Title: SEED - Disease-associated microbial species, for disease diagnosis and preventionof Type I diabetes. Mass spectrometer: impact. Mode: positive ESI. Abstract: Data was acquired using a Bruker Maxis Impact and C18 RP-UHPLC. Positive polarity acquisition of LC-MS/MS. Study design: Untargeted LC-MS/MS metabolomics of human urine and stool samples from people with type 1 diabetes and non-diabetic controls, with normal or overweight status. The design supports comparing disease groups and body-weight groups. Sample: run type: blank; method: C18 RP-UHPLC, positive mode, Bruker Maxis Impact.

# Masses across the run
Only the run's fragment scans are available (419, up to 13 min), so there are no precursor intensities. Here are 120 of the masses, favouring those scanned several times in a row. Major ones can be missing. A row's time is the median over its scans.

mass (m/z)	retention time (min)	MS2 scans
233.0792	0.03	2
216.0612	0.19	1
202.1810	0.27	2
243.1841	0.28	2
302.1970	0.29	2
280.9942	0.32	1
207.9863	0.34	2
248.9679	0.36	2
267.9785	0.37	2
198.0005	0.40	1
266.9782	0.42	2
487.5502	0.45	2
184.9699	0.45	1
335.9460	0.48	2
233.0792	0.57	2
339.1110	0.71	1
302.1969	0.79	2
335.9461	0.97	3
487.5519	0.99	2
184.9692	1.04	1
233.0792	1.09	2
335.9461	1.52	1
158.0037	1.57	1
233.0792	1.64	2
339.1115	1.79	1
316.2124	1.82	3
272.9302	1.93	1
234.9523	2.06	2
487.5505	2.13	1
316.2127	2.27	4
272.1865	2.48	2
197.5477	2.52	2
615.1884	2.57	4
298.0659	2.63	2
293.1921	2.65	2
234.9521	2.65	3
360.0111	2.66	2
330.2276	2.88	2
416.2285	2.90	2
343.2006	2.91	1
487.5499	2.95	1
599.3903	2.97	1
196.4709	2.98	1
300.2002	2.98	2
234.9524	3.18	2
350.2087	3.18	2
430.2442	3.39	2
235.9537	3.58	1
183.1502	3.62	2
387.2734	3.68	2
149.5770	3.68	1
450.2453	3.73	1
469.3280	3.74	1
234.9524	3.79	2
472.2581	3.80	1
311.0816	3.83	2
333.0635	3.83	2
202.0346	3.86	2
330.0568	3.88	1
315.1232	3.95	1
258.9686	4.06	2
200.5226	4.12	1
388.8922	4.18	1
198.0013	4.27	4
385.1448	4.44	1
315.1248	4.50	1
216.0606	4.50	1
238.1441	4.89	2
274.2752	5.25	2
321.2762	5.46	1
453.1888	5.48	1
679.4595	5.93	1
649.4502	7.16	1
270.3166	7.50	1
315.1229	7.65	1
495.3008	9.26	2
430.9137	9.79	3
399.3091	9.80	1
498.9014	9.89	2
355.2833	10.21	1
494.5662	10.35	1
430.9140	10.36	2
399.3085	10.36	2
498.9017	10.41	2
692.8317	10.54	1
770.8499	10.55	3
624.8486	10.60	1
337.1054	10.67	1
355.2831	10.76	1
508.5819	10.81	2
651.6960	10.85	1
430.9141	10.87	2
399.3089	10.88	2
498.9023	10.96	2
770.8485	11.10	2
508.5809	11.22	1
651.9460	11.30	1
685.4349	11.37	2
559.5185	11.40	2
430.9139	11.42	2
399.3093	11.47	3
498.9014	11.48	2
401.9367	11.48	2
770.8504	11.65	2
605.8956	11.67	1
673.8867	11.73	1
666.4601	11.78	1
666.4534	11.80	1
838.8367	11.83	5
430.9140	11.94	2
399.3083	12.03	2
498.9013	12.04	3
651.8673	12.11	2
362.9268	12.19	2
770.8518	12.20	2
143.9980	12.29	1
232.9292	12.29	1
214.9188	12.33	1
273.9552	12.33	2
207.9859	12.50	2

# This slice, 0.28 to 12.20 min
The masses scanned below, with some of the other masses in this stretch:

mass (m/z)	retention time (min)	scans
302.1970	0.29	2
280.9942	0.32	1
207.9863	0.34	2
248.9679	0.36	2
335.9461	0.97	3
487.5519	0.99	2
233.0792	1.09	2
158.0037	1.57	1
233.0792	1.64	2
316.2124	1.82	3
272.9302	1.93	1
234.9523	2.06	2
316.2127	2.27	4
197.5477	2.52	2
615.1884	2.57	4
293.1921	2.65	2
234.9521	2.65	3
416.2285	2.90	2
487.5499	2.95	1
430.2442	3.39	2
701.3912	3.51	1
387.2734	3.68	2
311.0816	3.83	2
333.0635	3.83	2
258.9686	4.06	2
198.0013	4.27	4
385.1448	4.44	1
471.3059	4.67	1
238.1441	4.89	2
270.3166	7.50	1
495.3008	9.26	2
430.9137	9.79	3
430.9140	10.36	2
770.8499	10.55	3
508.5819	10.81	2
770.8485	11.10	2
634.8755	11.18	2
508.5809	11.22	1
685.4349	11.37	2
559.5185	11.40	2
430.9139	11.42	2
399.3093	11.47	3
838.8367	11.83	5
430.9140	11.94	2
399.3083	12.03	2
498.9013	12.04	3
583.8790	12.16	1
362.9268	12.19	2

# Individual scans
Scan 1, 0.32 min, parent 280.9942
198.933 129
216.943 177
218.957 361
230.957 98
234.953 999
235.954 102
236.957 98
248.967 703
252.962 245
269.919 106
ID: Likely inorganic or metal-containing ion. (p = 0.80)

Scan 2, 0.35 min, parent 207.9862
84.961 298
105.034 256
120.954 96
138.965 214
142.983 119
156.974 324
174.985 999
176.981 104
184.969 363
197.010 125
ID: Likely inorganic or metal-containing ion. (p = 0.80)

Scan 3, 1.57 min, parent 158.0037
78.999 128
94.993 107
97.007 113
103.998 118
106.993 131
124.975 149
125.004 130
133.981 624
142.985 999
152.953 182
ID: Likely inorganic or metal-containing ion. (p = 0.80)

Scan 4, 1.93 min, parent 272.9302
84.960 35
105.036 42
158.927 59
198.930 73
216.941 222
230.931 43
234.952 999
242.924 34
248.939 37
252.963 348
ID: Likely inorganic or metal-containing ion. (p = 0.80)

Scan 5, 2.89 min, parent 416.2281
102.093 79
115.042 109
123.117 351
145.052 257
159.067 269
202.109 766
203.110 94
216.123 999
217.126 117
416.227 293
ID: C20H34NO8+; most likely C20H33NO8 as [M+H]+. No structure assigned. (p = 0.97).
Structure candidates for C20H33NO8 [M+H]+, most likely first: COC(=O)CCC(=O)OCCN1C(C)(C)CC(OC(=O)CCC(=O)O)CC1(C)C (in silico): 17% | none of these: 83%
Assigned peaks: 416.227 = C20H34NO8+ (precursor) | 216.123 = C10H18NO4+ | 202.109 = C9H16NO4+ | 159.067 = C7H11O4+ | 123.117 = C9H15+ | 102.093 = C5H12NO+

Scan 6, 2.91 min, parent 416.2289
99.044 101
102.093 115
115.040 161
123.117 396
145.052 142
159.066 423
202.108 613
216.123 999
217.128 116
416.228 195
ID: C20H34NO8+; most likely C20H33NO8 as [M+H]+. No structure assigned. (p = 0.97).
Structure candidates for C20H33NO8 [M+H]+, most likely first: COC(=O)CCC(=O)OCCN1C(C)(C)CC(OC(=O)CCC(=O)O)CC1(C)C (in silico): 17% | none of these: 83%
Assigned peaks: 416.228 = C20H34NO8+ (precursor) | 216.123 = C10H18NO4+ | 202.108 = C9H16NO4+ | 159.066 = C7H11O4+ | 123.117 = C9H15+ | 115.040 = C5H7O3+ | 102.093 = C5H12NO+ | 99.044 = C5H7O2+

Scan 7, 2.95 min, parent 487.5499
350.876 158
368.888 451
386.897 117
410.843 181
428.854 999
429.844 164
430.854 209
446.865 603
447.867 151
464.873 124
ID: Likely inorganic or metal-containing ion. (p = 0.80)

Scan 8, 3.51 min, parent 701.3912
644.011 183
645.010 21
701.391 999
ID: Ion formula C30H62NaO16+; adduct and structure open. This ion alone may not settle the call.

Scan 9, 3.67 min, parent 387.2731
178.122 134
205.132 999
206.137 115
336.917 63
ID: Ion formula C20H36N4NaO2+; adduct and structure open. (p = 0.98)

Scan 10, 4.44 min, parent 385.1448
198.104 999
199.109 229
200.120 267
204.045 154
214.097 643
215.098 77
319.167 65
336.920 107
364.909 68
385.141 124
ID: C18H21N6O2S+; most likely C18H20N6O2S as [M+H]+. No structure assigned. (p = 0.96). Class: Benzene and substituted derivatives.
Structure candidates for C18H20N6O2S [M+H]+, most likely first: Cc1cc(C)nc(Nc2ccc(S(=O)(=O)Nc3nc(C)cc(C)n3)cc2)n1 (in silico): 23% | none of these: 77%
Assigned peaks: 385.141 = C18H21N6O2S+ (precursor) | 319.167 = C18H19N6+ loss of H2O2S | 214.097 = C12H12N3O+

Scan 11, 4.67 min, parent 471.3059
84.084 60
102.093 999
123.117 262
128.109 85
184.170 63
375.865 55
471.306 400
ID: C24H43N2O7+; most likely C24H42N2O7 as [M+H]+. No structure assigned. (p = 0.79).
Assigned peaks: 471.306 = C24H43N2O7+ (precursor) | 184.170 = C11H22NO+ | 123.117 = C9H15+ | 102.093 = C5H12NO+

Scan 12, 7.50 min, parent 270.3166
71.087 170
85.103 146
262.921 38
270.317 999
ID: Ion formula C18H40N+; adduct and structure open. (p = 0.92). Class: Organonitrogen compounds.
Assigned peaks: 270.317 = C18H40N+ (precursor) | 85.103 = C6H13+ | 71.087 = C5H11+

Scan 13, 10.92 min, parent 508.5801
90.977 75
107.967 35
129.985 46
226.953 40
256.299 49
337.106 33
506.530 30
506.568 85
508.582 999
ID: Likely inorganic or metal-containing ion. A better scan would help confirm this. (p = 0.71)

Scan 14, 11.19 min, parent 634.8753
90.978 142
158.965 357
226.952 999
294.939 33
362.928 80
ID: Likely salt cluster ion. (p = 0.80)

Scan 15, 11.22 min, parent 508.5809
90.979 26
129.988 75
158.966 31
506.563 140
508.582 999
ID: Likely inorganic or metal-containing ion. (p = 0.80)

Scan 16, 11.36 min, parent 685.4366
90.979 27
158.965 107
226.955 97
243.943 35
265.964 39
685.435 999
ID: Ion formula probably C42H63NaO4P+. This ion alone may not settle the call.

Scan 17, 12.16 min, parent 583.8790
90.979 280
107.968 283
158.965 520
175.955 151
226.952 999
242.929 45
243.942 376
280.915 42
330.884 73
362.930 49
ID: Likely inorganic or metal-containing ion. (p = 0.80)

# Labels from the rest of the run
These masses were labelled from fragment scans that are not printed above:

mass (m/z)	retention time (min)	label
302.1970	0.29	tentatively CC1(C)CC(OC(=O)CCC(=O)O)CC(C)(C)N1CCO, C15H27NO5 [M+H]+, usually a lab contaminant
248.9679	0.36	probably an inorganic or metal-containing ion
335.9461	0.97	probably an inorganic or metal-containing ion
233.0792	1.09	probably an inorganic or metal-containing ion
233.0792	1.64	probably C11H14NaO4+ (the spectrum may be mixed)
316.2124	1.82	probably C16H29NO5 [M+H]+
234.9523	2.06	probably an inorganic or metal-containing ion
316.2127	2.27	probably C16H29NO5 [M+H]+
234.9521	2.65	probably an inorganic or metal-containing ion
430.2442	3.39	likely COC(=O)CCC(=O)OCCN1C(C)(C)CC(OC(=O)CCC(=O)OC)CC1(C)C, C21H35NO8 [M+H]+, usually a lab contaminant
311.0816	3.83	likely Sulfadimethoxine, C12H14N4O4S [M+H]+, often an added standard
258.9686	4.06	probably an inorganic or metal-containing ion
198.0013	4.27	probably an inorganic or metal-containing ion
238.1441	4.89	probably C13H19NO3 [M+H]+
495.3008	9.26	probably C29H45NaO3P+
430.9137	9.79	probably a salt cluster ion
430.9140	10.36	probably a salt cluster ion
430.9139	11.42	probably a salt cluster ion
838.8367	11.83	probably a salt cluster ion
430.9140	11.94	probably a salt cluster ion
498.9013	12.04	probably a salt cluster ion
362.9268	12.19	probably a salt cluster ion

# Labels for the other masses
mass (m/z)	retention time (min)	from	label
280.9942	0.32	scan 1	probably an inorganic or metal-containing ion
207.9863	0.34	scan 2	probably an inorganic or metal-containing ion
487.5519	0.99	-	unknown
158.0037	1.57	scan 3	probably an inorganic or metal-containing ion
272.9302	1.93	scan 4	probably an inorganic or metal-containing ion
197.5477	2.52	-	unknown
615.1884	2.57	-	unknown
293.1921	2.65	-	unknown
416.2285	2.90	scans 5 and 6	probably C20H33NO8 [M+H]+
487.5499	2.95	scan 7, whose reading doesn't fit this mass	unknown
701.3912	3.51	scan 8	probably C30H62NaO16+
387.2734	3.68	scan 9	C20H36N4NaO2+
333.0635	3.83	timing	probably [M+Na]+ of the molecule that gives 311.0816 (likely Sulfadimethoxine), often an added standard
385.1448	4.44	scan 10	probably C18H20N6O2S [M+H]+
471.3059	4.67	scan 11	probably C24H42N2O7 [M+H]+
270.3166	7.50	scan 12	C18H40N+
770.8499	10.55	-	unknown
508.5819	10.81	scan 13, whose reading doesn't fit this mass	unknown
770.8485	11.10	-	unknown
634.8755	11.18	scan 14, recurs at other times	probably a salt cluster ion (perhaps background, or a peak's tail)
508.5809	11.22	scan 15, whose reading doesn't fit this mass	unknown
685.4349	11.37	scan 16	tentatively C42H63NaO4P+
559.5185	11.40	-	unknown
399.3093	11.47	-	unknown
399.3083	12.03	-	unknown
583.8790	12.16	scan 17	probably an inorganic or metal-containing ion

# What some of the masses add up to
- At 3.83 min, 2 masses probably come from one molecule, likely Sulfadimethoxine (C12H14N4O4S), often an added standard: 311.0816 [M+H]+ and 333.0635 [M+Na]+.